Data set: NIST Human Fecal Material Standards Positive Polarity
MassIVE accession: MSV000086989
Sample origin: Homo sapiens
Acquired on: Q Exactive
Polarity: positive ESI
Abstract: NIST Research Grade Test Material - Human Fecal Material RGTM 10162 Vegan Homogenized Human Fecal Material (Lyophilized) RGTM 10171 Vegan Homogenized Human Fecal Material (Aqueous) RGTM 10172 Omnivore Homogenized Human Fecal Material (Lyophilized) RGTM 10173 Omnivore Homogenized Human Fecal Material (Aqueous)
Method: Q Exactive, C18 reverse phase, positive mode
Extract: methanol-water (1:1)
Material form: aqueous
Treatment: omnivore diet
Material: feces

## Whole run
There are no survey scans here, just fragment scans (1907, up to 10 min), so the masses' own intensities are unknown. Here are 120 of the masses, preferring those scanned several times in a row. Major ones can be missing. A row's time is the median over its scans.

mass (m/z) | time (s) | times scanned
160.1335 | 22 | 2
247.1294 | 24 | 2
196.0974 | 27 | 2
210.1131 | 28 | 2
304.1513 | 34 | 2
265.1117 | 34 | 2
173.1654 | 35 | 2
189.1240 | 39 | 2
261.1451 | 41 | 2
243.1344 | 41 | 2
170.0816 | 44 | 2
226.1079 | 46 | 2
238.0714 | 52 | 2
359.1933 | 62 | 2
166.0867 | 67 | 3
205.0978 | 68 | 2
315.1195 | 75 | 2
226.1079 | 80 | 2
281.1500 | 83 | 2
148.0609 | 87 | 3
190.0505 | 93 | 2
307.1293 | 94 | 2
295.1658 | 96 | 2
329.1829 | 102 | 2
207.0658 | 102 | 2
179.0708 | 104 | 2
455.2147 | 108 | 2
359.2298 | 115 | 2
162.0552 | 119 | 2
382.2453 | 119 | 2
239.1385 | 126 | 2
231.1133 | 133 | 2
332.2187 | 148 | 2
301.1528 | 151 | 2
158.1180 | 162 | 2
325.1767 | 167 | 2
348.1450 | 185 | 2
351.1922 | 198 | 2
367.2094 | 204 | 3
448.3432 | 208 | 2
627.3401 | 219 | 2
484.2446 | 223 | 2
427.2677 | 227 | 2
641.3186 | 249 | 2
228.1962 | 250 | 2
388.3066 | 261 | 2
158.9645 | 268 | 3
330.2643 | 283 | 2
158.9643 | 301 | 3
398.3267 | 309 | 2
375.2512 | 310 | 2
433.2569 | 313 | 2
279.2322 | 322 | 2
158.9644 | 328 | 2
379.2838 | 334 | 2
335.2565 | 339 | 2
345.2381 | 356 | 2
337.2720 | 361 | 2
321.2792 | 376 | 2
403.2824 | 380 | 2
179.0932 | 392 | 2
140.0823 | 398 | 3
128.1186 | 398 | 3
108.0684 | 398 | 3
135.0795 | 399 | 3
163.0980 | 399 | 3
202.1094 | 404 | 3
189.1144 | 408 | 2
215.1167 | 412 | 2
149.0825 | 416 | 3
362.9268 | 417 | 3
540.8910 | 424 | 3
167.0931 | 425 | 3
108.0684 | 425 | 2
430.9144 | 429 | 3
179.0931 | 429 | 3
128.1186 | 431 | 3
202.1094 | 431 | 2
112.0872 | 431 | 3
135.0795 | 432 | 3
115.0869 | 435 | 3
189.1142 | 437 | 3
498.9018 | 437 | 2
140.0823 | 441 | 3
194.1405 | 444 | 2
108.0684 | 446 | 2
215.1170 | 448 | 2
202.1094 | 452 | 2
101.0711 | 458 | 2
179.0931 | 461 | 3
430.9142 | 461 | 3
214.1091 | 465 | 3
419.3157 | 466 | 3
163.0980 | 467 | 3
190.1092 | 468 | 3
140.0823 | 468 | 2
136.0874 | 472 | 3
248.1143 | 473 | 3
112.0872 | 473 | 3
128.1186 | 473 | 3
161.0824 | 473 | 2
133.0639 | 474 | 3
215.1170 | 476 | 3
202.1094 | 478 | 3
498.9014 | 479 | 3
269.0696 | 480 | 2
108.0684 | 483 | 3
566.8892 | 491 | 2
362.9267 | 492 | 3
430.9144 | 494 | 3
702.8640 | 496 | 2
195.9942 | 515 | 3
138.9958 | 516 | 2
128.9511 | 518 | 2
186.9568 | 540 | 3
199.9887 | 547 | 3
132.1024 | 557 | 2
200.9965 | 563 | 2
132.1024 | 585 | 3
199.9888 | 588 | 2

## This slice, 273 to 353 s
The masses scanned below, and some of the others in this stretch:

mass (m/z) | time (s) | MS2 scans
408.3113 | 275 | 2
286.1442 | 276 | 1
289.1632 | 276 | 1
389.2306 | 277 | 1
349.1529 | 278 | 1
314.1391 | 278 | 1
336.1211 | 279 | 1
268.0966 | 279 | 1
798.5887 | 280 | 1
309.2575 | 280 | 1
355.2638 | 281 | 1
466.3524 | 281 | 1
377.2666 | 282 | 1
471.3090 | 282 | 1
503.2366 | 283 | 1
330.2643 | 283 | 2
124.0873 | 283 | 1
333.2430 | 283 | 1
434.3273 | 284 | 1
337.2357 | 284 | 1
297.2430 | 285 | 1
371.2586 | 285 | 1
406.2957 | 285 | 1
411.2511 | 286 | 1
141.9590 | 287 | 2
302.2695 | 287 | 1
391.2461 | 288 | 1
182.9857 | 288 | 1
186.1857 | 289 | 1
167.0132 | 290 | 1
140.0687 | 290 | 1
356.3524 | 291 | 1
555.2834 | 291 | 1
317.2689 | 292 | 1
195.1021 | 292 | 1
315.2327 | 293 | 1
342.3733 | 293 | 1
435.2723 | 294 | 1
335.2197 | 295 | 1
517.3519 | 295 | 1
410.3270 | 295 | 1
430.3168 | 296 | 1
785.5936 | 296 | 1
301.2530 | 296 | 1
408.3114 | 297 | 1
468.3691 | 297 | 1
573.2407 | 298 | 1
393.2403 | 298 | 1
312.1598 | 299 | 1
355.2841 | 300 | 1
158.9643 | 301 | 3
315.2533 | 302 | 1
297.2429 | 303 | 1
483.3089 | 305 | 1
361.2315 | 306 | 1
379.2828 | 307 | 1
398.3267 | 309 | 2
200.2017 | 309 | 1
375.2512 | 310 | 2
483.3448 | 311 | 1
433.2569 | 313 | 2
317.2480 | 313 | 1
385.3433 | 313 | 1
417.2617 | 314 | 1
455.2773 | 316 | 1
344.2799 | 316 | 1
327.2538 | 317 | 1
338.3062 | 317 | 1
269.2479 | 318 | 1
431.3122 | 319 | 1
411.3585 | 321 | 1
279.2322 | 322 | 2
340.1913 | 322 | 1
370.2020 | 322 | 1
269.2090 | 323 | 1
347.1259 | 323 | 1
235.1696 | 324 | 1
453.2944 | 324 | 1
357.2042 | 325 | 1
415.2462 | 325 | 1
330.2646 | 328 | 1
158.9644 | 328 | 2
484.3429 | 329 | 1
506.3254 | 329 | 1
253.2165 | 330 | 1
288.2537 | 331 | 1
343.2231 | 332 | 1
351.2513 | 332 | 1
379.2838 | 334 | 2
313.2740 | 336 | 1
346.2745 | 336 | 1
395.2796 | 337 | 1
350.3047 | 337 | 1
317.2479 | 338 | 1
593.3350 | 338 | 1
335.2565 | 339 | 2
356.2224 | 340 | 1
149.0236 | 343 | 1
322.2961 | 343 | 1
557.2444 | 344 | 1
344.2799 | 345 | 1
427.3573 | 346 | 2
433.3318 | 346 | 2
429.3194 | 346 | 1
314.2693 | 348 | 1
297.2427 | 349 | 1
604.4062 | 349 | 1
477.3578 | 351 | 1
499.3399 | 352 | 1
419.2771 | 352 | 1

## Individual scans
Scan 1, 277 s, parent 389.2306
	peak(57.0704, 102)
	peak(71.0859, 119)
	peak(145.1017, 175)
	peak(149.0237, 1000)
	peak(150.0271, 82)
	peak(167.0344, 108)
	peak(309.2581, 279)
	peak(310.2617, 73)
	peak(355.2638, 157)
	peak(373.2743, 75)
Tentative composition C21H34NaO5+. (p = 0.63).
Assigned peaks:
- 167.0344 C8H7O4+
- 149.0237 C8H5O3+
- 145.1017 C11H13+
- 71.0859 C5H11+
- 57.0704 C4H9+

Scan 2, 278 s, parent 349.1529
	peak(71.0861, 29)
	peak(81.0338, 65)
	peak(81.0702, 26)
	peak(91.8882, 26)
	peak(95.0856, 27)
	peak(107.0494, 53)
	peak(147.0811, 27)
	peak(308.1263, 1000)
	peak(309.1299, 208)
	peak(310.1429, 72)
Low-mass fragments fit 107.0494 C7H7O+, 81.0338 C5H5O+. No confident formula. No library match.

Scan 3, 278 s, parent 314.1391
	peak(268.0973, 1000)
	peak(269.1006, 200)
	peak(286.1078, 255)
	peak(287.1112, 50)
[M+H]+ of C18H19NO4: Coumarin 314, CCOC(=O)c1cc2cc3c4c(c2oc1=O)CCCN4CCC3. (p = 0.94). Likely class: Coumarins and derivatives.
Ranked candidates for C18H19NO4 [M+H]+:
- Coumarin 314, CCOC(=O)c1cc2cc3c4c(c2oc1=O)CCCN4CCC3, p=94%
- none of these, p=6%
Assigned peaks:
- 286.1078 C16H16NO4+
- 268.0973 C16H14NO3+

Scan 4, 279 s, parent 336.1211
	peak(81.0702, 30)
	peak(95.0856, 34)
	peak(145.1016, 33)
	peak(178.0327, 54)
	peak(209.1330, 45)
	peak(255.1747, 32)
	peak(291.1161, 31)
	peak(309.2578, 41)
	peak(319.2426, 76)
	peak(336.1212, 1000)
Appears at about the same time as scan 3, and the two masses fit one molecule, C18H19NO4, as [M+H]+ there and [M+Na]+ here. That would make the ion C18H19NNaO4+.
Assigned peaks:
- 336.1212 C18H19NNaO4+ precursor
- 209.1330 C16H17+
- 145.1016 C11H13+
- 95.0856 C7H11+
- 81.0702 C6H9+

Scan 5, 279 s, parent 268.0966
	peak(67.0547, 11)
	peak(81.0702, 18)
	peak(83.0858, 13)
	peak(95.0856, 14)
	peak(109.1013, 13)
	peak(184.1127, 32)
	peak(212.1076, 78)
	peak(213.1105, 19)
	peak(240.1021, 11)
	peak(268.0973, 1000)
Mass differences fit CO to 240.1021. Formula candidates: C16H14NO3+, score 0.57. If C16H14NO3+: assigned product ions: 240.1021 C15H14NO2+, 212.1076 C14H14NO+, 184.1127 C13H14N+, 81.0702 C6H9+, 67.0547 C5H7+. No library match.

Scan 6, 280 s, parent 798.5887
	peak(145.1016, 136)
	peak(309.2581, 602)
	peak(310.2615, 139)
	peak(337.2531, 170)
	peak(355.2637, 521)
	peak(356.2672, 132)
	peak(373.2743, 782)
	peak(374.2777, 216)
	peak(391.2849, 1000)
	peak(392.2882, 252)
Tentatively 12-Ketolithocholic acid, CC(CCC(=O)O)C1CCC2C3CCC4CC(O)CCC4(C)C3CC(=O)C12C or a related isomer (C24H38O4, [2M+NH4]+). Another ion of the same compound would help confirm this. (p = 0.66).
Assigned peaks:
- 391.2849 C24H39O4+
- 373.2743 C24H37O3+
- 355.2637 C24H35O2+
- 337.2531 C24H33O+
- 309.2581 C23H33+
- 145.1016 C11H13+

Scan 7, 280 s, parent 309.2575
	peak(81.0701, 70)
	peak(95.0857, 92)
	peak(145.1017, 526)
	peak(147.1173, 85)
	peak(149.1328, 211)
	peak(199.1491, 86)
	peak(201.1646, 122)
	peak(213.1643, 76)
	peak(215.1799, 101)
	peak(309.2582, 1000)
Tentative composition C23H33+. Possibly formed in the source. (p = 0.90).
Assigned peaks:
- 309.2582 C23H33+ precursor
- 215.1799 C16H23+
- 213.1643 C16H21+
- 201.1646 C15H21+
- 199.1491 C15H19+
- 149.1328 C11H17+
- 147.1173 C11H15+
- 145.1017 C11H13+
- 95.0857 C7H11+
- 81.0701 C6H9+

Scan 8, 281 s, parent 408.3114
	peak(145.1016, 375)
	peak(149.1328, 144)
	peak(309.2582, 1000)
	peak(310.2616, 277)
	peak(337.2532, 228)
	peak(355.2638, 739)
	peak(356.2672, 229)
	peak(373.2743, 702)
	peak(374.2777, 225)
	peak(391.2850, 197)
Elutes with scan 6, and the two masses fit one molecule, C24H38O4, as [2M+NH4]+ there and [M+NH4]+ here. Level 3: C24H38O4 | [M+NH4]+ | 12-Ketolithocholic acid or isomer | CC(CCC(=O)O)C1CCC2C3CCC4CC(O)CCC4(C)C3CC(=O)C12C. Class: Lipids and lipid-like molecules / Steroids and steroid derivatives.
Assigned peaks:
- 391.2850 C24H39O4+
- 373.2743 C24H37O3+
- 355.2638 C24H35O2+
- 337.2532 C24H33O+
- 309.2582 C23H33+
- 149.1328 C11H17+
- 145.1016 C11H13+

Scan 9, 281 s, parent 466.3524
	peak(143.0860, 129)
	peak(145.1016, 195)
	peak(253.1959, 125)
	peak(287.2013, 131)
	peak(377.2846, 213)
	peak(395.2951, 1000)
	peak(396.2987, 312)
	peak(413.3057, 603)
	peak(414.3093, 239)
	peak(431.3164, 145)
Ion C27H48NO5+, likely [M+NH4]+ of C27H44O5; structure open. (p = 0.88). Likely class: Steroids and steroid derivatives.
Ranked candidates for C27H44O5 [M+NH4]+:
- CC(=CCCC(C)C1CCC2C3C(O)CC4CC(O)CCC4(C)C3CC(O)C12C)C(=O)O, p=30%
- C=CCC1C(O)C2C(CC(O)C3(C)C(C(C)CCC(=O)O)CCC23)C2(C)CCC(O)CC12, p=7%
- none of these, p=63%
Assigned peaks:
- 431.3164 C27H43O4+
- 413.3057 C27H41O3+
- 395.2951 C27H39O2+
- 377.2846 C27H37O+
- 253.1959 C19H25+
- 145.1016 C11H13+
- 143.0860 C11H11+

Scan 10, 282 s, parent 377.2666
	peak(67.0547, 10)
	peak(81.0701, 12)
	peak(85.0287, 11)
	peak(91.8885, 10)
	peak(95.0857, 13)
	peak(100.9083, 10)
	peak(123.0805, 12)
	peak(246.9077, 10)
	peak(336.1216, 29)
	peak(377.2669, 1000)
Tentative composition C21H38NaO4+. This scan alone may not settle the call.

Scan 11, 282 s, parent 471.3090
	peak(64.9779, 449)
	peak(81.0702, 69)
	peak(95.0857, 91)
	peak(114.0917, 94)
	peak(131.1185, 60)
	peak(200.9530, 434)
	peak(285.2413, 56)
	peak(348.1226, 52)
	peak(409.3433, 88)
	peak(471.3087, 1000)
Comes out with scan 9, and together they fit one molecule, C27H44O5, as [M+NH4]+ there and [M+Na]+ here. So this ion is probably C27H44NaO5+.

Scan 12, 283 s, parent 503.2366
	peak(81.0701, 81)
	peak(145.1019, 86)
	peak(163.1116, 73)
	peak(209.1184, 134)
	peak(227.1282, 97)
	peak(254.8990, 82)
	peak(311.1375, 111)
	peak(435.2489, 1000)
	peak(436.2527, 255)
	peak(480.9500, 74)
Low-mass fragments fit 145.1019 C11H13+, 81.0701 C6H9+. No confident formula. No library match.

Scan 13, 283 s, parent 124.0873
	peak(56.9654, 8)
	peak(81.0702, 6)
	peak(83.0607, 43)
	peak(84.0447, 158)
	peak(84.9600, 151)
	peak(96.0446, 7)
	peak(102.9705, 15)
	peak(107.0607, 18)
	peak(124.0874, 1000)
Ion formula C6H10N3+; adduct and structure open. Possibly formed in the source.

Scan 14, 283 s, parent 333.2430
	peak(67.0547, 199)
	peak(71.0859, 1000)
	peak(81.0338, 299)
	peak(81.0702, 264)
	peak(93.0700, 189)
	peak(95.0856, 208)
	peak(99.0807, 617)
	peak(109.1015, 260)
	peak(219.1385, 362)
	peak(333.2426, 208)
Low-mass fragments fit 109.1015 C8H13+, 99.0807 C6H11O+, 95.0856 C7H11+, 93.0700 C7H9+, 81.0702 C6H9+, 81.0338 C5H5O+, 71.0859 C5H11+, 67.0547 C5H7+. No confident formula. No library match.

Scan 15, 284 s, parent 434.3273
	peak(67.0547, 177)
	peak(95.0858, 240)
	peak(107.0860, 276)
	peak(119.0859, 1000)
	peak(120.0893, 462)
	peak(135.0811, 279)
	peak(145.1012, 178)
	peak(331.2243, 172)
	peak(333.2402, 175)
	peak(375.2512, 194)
Tentative composition C26H44NO4+. (p = 0.80).
Assigned peaks:
- 145.1012 C11H13+
- 135.0811 C9H11O+
- 119.0859 C9H11+
- 107.0860 C8H11+
- 95.0858 C7H11+
- 67.0547 C5H7+

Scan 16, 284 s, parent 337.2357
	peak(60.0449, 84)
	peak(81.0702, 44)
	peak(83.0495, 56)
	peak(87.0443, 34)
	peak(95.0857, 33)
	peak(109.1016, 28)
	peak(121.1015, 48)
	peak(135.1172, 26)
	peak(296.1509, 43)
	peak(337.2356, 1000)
Ion C18H34NaO4+, likely [M+Na]+ of C18H34O4; structure open. Another ion of the same compound would help confirm this. (p = 0.80).
Assigned peaks:
- 337.2356 C18H34NaO4+ precursor
- 135.1172 C10H15+
- 121.1015 C9H13+
- 109.1016 C8H13+
- 95.0857 C7H11+
- 87.0443 C4H7O2+
- 83.0495 C5H7O+
- 81.0702 C6H9+

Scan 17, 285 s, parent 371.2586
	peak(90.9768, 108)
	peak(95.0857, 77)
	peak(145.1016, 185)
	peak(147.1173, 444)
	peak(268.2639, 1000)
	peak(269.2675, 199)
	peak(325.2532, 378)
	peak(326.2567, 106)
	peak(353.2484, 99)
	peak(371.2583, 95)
Ion formula C24H35O3+; adduct and structure open. Some main peaks are unassigned, so the spectrum may be mixed.

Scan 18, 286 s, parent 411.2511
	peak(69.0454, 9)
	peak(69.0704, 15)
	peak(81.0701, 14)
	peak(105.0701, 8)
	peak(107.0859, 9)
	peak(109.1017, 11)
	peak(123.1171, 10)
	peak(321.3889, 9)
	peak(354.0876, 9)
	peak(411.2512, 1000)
Tentative composition C24H36NaO4+. (p = 0.68).
Ranked candidates for C24H36O4 [M+Na]+:
- CCCCCc1cc(O)c(CC=C(C)CCC=C(C)C)c(O)c1C(=O)OCC, p=13%
- CCCCCc1c(CC=C(C)CCC=C(C)C)c(O)cc(O)c1C(=O)OCC, p=8%
- CCCCCCCc1cc(O)c(CC=C(C)CCC=C(C)C)c(O)c1C(=O)O, p=4%
- none of these, p=75%
Assigned peaks:
- 411.2512 C24H36NaO4+ precursor
- 123.1171 C9H15+
- 109.1017 C8H13+
- 107.0859 C8H11+
- 105.0701 C8H9+
- 81.0701 C6H9+
- 69.0704 C5H9+

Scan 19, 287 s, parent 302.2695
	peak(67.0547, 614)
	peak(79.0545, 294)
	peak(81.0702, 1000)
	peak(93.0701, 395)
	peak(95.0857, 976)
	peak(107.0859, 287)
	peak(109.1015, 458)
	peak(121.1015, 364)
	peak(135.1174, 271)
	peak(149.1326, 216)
Tentative composition C17H36NO3+. (p = 0.55).
Assigned peaks:
- 149.1326 C11H17+
- 135.1174 C10H15+
- 121.1015 C9H13+
- 109.1015 C8H13+
- 107.0859 C8H11+
- 95.0857 C7H11+
- 93.0701 C7H9+
- 81.0702 C6H9+
- 79.0545 C6H7+
- 67.0547 C5H7+

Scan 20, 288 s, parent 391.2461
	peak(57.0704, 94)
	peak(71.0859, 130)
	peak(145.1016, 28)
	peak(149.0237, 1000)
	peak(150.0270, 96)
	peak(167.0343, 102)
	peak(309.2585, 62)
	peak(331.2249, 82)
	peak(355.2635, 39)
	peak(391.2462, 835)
Ion C21H36NaO5+, likely [M+Na]+ of C21H36O5; structure open. This scan alone may not settle the call. (p = 0.75).
Assigned peaks:
- 391.2462 C21H36NaO5+ precursor
- 331.2249 C19H32NaO3+
- 167.0343 C8H7O4+
- 149.0237 C8H5O3+
- 71.0859 C5H11+
- 57.0704 C4H9+

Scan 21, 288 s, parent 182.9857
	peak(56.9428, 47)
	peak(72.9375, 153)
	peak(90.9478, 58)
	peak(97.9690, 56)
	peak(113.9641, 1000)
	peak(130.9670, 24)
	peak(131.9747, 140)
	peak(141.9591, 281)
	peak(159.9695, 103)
Likely inorganic or metal-containing ion. (p = 0.80)

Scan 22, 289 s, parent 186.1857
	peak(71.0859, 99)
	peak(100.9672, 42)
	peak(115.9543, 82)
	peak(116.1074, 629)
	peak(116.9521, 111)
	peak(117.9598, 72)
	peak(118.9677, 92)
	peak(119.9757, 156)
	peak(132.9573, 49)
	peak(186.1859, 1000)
Ion C11H24NO+, likely [M+H]+ of C11H23NO; structure open. (p = 0.88).
Ranked candidates for C11H23NO [M+H]+:
- CCC(C)CNC(=O)C(C)C(C)C (in silico), p=8%
- N-[(2S)-2-methylbutyl]hexanamide, CCCCCC(=O)NCC(C)CC, p=7%
- 3-methyl-N-(2-methylbutyl)pentanamide, CCC(C)CNC(=O)CC(C)CC, p=6%
- N-pentylhexanamide, CCCCCNC(=O)CCCCC, p=3%
- none of these, p=76%
Assigned peaks:
- 186.1859 C11H24NO+ precursor
- 116.1074 C6H14NO+
- 71.0859 C5H11+

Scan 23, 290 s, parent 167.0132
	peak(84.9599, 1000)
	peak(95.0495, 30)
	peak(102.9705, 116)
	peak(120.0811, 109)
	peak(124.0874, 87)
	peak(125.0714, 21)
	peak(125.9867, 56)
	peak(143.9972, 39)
Likely calcium adduct ion: CaC5H7N2O2+. (p = 0.86)

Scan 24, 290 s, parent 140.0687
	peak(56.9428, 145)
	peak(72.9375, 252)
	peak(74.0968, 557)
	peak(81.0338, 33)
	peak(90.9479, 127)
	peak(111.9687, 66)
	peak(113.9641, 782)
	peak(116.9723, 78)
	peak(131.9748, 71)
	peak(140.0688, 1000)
Likely inorganic or metal-containing ion. This scan alone may not settle the call. (p = 0.78)

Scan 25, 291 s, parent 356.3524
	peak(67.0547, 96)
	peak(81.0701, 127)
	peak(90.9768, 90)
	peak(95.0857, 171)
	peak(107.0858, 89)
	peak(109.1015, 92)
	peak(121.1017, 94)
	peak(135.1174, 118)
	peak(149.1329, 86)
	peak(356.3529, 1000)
Tentative composition C22H46NO2+. (p = 0.78).
Assigned peaks:
- 356.3529 C22H46NO2+ precursor
- 149.1329 C11H17+
- 135.1174 C10H15+
- 121.1017 C9H13+
- 109.1015 C8H13+
- 107.0858 C8H11+
- 95.0857 C7H11+
- 81.0701 C6H9+
- 67.0547 C5H7+

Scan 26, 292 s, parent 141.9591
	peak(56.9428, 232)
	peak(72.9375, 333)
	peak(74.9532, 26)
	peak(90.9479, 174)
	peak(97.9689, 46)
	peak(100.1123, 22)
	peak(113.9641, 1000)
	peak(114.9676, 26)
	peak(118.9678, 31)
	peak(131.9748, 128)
Likely inorganic or metal-containing ion. (p = 0.80)

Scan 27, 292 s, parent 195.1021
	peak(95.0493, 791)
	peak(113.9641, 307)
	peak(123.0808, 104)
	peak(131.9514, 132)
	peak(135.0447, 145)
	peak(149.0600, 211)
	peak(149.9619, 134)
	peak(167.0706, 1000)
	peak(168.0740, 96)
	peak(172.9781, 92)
Ion C11H15O3+, likely [M+H]+ of C11H14O3; structure open. (p = 0.97).
Ranked candidates for C11H14O3 [M+H]+:
- Ethyl 4-ethoxybenzoate, CCOC(=O)c1ccc(OCC)cc1, p=41%
- none of these, p=59%
Assigned peaks:
- 167.0706 C9H11O3+
- 149.0600 C9H9O2+
- 135.0447 C8H7O2+
- 123.0808 C8H11O+
- 95.0493 C6H7O+

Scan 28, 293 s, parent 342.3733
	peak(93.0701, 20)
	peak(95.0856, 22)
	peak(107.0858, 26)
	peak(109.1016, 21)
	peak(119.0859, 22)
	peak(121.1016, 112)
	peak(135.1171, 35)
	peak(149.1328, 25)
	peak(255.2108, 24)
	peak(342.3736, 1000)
Tentative composition C22H48NO+.

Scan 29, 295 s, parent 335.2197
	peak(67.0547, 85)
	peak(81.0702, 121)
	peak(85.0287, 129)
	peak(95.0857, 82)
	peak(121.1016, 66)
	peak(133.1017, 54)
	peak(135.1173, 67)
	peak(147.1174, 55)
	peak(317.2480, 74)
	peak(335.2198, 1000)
Ion C18H32NaO4+, likely [M+Na]+ of C18H32O4; structure open. (p = 0.83).
Assigned peaks:
- 335.2198 C18H32NaO4+ precursor
- 147.1174 C11H15+
- 135.1173 C10H15+
- 133.1017 C10H13+
- 121.1016 C9H13+
- 95.0857 C7H11+
- 85.0287 C4H5O2+
- 81.0702 C6H9+
- 67.0547 C5H7+

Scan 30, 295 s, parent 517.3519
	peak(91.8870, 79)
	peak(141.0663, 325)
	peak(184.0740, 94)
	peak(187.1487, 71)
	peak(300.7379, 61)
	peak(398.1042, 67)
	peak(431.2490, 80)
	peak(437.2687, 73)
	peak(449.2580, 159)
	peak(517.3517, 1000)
Tentative composition C29H50NaO6+. Another ion of the same compound would help confirm this.

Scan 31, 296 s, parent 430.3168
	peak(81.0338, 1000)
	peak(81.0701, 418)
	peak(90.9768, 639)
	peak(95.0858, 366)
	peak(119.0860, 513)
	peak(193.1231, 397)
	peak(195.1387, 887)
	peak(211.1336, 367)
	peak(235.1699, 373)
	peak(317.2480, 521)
Tentative composition C23H44NO6+. (p = 0.63).
Assigned peaks:
- 317.2480 C21H33O2+
- 235.1699 C15H23O2+
- 211.1336 C12H19O3+
- 195.1387 C12H19O2+
- 193.1231 C12H17O2+
- 119.0860 C9H11+
- 95.0858 C7H11+
- 81.0701 C6H9+
- 81.0338 C5H5O+

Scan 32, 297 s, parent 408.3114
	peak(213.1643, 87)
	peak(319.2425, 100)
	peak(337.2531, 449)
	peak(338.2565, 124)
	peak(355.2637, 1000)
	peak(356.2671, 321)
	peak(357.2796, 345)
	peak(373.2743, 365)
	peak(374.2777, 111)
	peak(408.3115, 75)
Tentatively 7alpha-hydroxy-3-oxo-5beta-cholan-24-oate, CC(CCC(=O)O)C1CCC2C3C(O)CC4CC(=O)CCC4(C)C3CCC12C or a related isomer (C24H38O4, [M+NH4]+). (p = 0.69). Likely class: Steroids and steroid derivatives.
Ranked candidates for C24H38O4 [M+NH4]+:
- 7alpha-hydroxy-3-oxo-5beta-cholan-24-oate, CC(CCC(=O)O)C1CCC2C3C(O)CC4CC(=O)CCC4(C)C3CCC12C, p=42%
- 12alpha-hydroxy-3-oxo-5beta-cholan-24-oate, CC(CCC(=O)O)C1CCC2C3CCC4CC(=O)CCC4(C)C3CC(O)C12C, p=24%
- 3beta-Hydroxy-11-oxo-5beta-cholan-24-oic Acid, CC(CCC(=O)O)C1CCC2C3CCC4CC(O)CCC4(C)C3C(=O)CC12C, p=6%
- CC(CCC(=O)O)C1CCC2C3CC(=O)C4CC(O)CCC4(C)C3CCC12C, p=5%
- none of these, p=23%
Assigned peaks:
- 408.3115 C24H42NO4+ precursor
- 373.2743 C24H37O3+
- 355.2637 C24H35O2+
- 337.2531 C24H33O+
- 319.2425 C24H31+
- 213.1643 C16H21+

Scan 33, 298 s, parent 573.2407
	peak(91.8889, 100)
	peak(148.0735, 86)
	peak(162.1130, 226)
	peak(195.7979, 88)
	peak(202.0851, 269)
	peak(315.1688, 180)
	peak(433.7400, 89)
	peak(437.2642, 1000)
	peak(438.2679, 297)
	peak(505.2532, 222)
Low-mass fragments fit 162.1130 C7H16NO3+. Formula candidates: C31H38N2NaO5S+, score 0.15. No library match.

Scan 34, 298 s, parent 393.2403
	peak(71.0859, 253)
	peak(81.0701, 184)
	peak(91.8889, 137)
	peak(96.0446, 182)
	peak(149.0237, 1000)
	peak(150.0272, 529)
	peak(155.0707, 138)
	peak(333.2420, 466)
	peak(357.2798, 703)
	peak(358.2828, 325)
Tentative composition C21H38KO4+. Another ion of the same compound would help confirm this.

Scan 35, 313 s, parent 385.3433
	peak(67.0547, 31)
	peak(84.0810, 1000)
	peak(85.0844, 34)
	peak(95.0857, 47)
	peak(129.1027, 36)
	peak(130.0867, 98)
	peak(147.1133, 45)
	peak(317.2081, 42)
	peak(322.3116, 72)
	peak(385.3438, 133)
Ion C22H45N2O3+, likely [M+H]+ of C22H44N2O3; structure open. (p = 0.96). Likely class: Carboxylic acids and derivatives.
Ranked candidates for C22H44N2O3 [M+H]+:
- 2-amino-6-(hexadecanoylamino)hexanoic acid, CCCCCCCCCCCCCCCC(=O)NCCCCC(N)C(=O)O, p=18%
- Lys-C16:0, CCCCCCCCCCCCCCCC(=O)NC(CCCCN)C(=O)O, p=12%
- none of these, p=70%
Assigned peaks:
- 385.3438 C22H45N2O3+ precursor
- 322.3116 C21H40NO+
- 147.1133 C6H15N2O2+
- 130.0867 C6H12NO2+
- 95.0857 C7H11+
- 84.0810 C5H10N+

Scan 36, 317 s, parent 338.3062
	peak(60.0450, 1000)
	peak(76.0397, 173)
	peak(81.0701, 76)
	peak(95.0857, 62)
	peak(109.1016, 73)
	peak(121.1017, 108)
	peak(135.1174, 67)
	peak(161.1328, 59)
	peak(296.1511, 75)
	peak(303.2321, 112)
Ion formula C21H40NO2+; adduct and structure open. (p = 0.99).
Assigned peaks:
- 161.1328 C12H17+
- 135.1174 C10H15+
- 121.1017 C9H13+
- 109.1016 C8H13+
- 95.0857 C7H11+
- 81.0701 C6H9+
- 76.0397 C2H6NO2+
- 60.0450 C2H6NO+

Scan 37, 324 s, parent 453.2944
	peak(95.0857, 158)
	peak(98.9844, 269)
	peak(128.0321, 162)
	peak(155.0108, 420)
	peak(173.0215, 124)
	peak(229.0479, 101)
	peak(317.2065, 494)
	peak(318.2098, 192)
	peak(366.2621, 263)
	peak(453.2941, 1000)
Ion C22H42N2NaO6+, likely [M+Na]+ of C22H42N2O6; structure open. (p = 0.93).
Ranked candidates for C22H42N2O6 [M+Na]+:
- N-3-hydroxy-13-methyl-hexadecanoyl glycyl-serine, CC(C)CCCCCCCCCCCC(O)CC(=O)NCC(=O)NC(CO)C(=O)O, p=5%
- CCCCCCCCCCCCCCCC(=O)NC(CO)C(=O)NC(CO)C(=O)O (in silico), p=4%
- CCCC(C)CCCCCCCCCC(O)CC(=O)NCC(=O)NC(CO)C(=O)O, p=3%
- none of these, p=88%
Assigned peaks:
- 453.2941 C22H42N2NaO6+ precursor
- 366.2621 C19H37NNaO4+
- 317.2065 C13H30N2NaO5+
- 128.0321 C3H7NNaO3+
- 95.0857 C7H11+

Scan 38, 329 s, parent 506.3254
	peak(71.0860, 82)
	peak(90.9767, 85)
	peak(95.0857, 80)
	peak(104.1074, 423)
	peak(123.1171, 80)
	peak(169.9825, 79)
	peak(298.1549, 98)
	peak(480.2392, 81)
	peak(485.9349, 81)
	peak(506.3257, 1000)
Ion C30H45NNaO4+, likely [M+Na]+ of C30H45NO4; structure open. (p = 0.92). Likely class: Steroids and steroid derivatives. Another ion of the same compound would help confirm this.
Assigned peaks:
- 506.3257 C30H45NNaO4+ precursor
- 298.1549 C17H23NaO3+•
- 123.1171 C9H15+
- 104.1074 C5H14NO+
- 95.0857 C7H11+
- 71.0860 C5H11+

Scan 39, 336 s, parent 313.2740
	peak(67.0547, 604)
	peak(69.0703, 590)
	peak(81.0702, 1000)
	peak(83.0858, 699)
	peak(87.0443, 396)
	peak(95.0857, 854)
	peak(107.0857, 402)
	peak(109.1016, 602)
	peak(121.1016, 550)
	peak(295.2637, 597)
Level 3: related to FA 18:1;O2, with +CH2 -O (-1.9793 Da). Formula C19H36O3, [M+H]+. The formula is firmer than the structure.
Assigned peaks:
- 121.1016 C9H13+
- 109.1016 C8H13+
- 107.0857 C8H11+
- 95.0857 C7H11+
- 83.0858 C6H11+
- 81.0702 C6H9+
- 69.0703 C5H9+
- 67.0547 C5H7+

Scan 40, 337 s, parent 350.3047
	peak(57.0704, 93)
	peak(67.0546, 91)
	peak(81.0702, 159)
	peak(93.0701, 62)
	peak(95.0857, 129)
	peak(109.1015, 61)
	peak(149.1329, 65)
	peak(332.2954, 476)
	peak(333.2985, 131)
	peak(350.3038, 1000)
The ion is best explained as C22H40NO2+.
Assigned peaks:
- 350.3038 C22H40NO2+ precursor
- 332.2954 C22H38NO+
- 149.1329 C11H17+
- 109.1015 C8H13+
- 95.0857 C7H11+
- 93.0701 C7H9+
- 81.0702 C6H9+
- 67.0546 C5H7+
- 57.0704 C4H9+

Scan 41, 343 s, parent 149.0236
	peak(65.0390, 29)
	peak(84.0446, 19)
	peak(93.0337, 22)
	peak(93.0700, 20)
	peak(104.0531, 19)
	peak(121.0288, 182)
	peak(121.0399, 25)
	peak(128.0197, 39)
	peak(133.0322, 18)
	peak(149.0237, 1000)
Ion formula C8H5O3+; adduct and structure open. (p = 1.00).
Assigned peaks:
- 149.0237 C8H5O3+ precursor
- 121.0288 C7H5O2+
- 93.0337 C6H5O+
- 65.0390 C5H5+

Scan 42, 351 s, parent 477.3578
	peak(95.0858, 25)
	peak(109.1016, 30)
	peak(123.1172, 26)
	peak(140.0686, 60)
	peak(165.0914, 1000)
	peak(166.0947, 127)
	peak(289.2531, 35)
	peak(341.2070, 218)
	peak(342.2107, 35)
Ion C29H49O5+, likely [M+H]+ of C29H48O5; structure open. (p = 0.94). Likely class: Prenol lipids.
Ranked candidates for C29H48O5 [M+H]+:
- Cc1c(C)c2c(c(C)c1O)CCC(C)(CCCC(C)CCCC(C)(O)CCCC(C)C(=O)O)O2 (in silico), p=15%
- CC1=C(C)C(=O)C(CCC(C)(O)CCCC(C)CCCC(C)CCCC(C)C(=O)O)=C(C)C1=O, p=7%
- none of these, p=78%
Assigned peaks:
- 165.0914 C10H13O2+

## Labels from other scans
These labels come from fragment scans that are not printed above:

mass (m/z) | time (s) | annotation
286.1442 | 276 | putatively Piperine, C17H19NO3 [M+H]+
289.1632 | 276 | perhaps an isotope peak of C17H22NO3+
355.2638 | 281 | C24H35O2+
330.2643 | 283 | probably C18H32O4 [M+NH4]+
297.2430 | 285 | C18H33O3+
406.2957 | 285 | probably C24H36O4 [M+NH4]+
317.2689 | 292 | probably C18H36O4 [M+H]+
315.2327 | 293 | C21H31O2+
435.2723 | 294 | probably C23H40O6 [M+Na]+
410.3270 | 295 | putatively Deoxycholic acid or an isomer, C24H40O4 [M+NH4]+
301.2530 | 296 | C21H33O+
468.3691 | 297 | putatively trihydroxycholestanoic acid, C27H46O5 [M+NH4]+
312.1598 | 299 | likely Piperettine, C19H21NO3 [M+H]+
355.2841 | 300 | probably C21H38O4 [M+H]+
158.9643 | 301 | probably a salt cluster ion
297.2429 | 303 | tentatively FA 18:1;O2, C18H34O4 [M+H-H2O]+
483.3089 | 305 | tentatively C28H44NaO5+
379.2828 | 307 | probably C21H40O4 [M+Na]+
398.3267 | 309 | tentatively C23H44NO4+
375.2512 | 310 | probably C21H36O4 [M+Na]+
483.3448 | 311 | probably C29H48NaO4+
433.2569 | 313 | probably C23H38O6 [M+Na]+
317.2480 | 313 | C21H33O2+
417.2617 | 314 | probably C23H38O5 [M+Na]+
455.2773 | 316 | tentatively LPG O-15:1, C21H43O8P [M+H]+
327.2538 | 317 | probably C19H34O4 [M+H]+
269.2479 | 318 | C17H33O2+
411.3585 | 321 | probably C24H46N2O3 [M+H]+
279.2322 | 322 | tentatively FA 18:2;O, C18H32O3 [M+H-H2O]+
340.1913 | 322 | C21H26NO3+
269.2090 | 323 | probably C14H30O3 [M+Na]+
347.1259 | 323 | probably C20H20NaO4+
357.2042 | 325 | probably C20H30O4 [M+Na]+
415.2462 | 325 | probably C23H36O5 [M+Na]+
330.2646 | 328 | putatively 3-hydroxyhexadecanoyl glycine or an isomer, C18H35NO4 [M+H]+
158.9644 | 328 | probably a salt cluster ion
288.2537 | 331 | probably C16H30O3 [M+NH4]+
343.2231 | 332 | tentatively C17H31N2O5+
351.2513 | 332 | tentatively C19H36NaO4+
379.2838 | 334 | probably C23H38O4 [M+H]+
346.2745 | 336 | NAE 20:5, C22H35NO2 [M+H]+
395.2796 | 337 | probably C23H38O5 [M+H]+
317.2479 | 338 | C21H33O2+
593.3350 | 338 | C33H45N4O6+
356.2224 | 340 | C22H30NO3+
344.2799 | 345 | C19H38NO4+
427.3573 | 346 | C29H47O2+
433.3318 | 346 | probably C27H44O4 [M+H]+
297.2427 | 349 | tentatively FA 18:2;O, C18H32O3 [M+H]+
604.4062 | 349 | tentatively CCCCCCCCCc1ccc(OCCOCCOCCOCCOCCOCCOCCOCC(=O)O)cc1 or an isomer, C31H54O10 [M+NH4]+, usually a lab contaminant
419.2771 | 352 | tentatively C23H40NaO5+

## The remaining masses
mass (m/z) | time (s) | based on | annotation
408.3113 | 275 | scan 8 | tentatively 12-Ketolithocholic acid or an isomer, C24H38O4 [M+NH4]+
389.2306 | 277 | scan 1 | tentatively C21H34NaO5+
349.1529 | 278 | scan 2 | unknown
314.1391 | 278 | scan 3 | Coumarin 314, C18H19NO4 [M+H]+, usually a lab contaminant
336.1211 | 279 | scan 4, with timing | probably [M+Na]+ of the molecule that gives 314.1391 (Coumarin 314), usually a lab contaminant
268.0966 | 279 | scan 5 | unknown
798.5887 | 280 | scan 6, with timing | probably [2M+NH4]+ of the molecule that gives 408.3113 (tentatively 12-Ketolithocholic acid or an isomer)
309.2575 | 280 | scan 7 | tentatively C23H33+
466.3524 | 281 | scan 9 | probably C27H44O5 [M+NH4]+
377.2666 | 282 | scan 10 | tentatively C21H38NaO4+
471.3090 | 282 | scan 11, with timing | probably [M+Na]+ of the molecule that gives 466.3524 (C27H44O5)
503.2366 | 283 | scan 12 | unknown
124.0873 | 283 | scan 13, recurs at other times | probably C6H10N3+ (perhaps background, or a peak's tail)
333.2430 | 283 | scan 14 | unknown
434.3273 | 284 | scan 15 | tentatively C26H44NO4+
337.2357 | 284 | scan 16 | probably C18H34O4 [M+Na]+
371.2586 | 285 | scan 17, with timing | probably [M+H-H2O]+ of the molecule that gives 406.2957 (C24H36O4)
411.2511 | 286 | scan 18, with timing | probably [M+Na]+ of the molecule that gives 406.2957 (C24H36O4)
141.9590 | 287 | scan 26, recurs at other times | probably an inorganic or metal-containing ion (perhaps background, or a peak's tail)
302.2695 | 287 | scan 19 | tentatively C17H36NO3+
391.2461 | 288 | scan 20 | probably C21H36O5 [M+Na]+
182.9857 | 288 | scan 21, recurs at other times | probably an inorganic or metal-containing ion (perhaps background, or a peak's tail)
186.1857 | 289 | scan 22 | probably C11H23NO [M+H]+
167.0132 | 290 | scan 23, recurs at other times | probably a calcium adduct ion (perhaps background, or a peak's tail)
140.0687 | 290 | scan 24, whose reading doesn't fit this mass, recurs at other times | unknown (perhaps background, or a peak's tail)
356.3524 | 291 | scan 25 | tentatively C22H46NO2+
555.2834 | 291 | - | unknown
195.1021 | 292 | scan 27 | probably C11H14O3 [M+H]+
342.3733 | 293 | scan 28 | tentatively C22H48NO+
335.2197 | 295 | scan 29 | probably C18H32O4 [M+Na]+
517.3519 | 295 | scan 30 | tentatively C29H50NaO6+
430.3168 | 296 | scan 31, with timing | probably [M+NH4]+ of the molecule that gives 435.2723 (C23H40O6)
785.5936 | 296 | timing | probably [2M+H]+ of the molecule that gives 410.3270 (putatively Deoxycholic acid or an isomer)
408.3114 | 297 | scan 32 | tentatively 7alpha-hydroxy-3-oxo-5beta-cholan-24-oate or an isomer, C24H38O4 [M+NH4]+
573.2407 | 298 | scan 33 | unknown
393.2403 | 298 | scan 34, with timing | probably [M+K]+ of the molecule that gives 355.2841 (C21H38O4)
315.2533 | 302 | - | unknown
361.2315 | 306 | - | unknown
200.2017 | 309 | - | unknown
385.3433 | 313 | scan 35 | probably C22H44N2O3 [M+H]+
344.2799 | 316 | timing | probably [M+NH4]+ of the molecule that gives 327.2538 (C19H34O4)
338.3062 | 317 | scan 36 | C21H40NO2+
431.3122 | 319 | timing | probably [M+H]+ of the molecule that gives 453.2944 (C22H42N2O6)
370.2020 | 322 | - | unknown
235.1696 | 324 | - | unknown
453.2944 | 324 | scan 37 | probably C22H42N2O6 [M+Na]+
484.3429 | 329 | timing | probably [M+H]+ of the molecule that gives 506.3254 (C30H45NO4)
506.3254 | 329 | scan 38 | probably C30H45NO4 [M+Na]+
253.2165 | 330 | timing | probably [M+H-H2O]+ of the molecule that gives 288.2537 (C16H30O3)
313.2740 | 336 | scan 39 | probably C19H36O3 [M+H]+
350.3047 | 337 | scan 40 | C22H40NO2+
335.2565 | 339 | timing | probably [M+Na]+ of the molecule that gives 313.2740 (C19H36O3)
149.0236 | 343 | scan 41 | C8H5O3+
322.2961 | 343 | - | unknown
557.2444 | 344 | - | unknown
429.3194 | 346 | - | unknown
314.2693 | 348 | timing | probably [M+NH4]+ of the molecule that gives 297.2427 (tentatively FA 18:2;O)
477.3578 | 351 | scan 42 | probably C29H48O5 [M+H]+
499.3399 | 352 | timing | probably [M+Na]+ of the molecule that gives 477.3578 (C29H48O5)

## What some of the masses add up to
- At 275 s, 2 masses probably come from one molecule, tentatively 12-Ketolithocholic acid or an isomer (C24H38O4): 408.3113 [M+NH4]+ and 798.5887 [2M+NH4]+.
- At 278 s, 2 masses probably come from one molecule, Coumarin 314 (C18H19NO4), usually a lab contaminant: 314.1391 [M+H]+ and 336.1211 [M+Na]+.
- At 281 s, 2 masses probably come from one molecule, C27H44O5: 466.3524 [M+NH4]+ and 471.3090 [M+Na]+.
- At 285 s, 3 masses probably come from one molecule, C24H36O4: 406.2957 [M+NH4]+, 411.2511 [M+Na]+ and 371.2586 [M+H-H2O]+.
- At 294 s, 2 masses probably come from one molecule, C23H40O6: 435.2723 [M+Na]+ and 430.3168 [M+NH4]+.
- At 295 s, 2 masses probably come from one molecule, putatively Deoxycholic acid or an isomer (C24H40O4): 410.3270 [M+NH4]+ and 785.5936 [2M+H]+.
- At 300 s, 2 masses probably come from one molecule, C21H38O4: 355.2841 [M+H]+ and 393.2403 [M+K]+.
- At 317 s, 2 masses probably come from one molecule, C19H34O4: 327.2538 [M+H]+ and 344.2799 [M+NH4]+.
- At 324 s, 2 masses probably come from one molecule, C22H42N2O6: 453.2944 [M+Na]+ and 431.3122 [M+H]+.
- At 329 s, 2 masses probably come from one molecule, C30H45NO4: 506.3254 [M+Na]+ and 484.3429 [M+H]+.
- At 331 s, 2 masses probably come from one molecule, C16H30O3: 288.2537 [M+NH4]+ and 253.2165 [M+H-H2O]+.
- At 336 s, 2 masses probably come from one molecule, C19H36O3: 313.2740 [M+H]+ and 335.2565 [M+Na]+.
- At 349 s, 2 masses probably come from one molecule, tentatively FA 18:2;O (C18H32O3): 297.2427 [M+H]+ and 314.2693 [M+NH4]+.
- At 351 s, 2 masses probably come from one molecule, C29H48O5: 477.3578 [M+H]+ and 499.3399 [M+Na]+.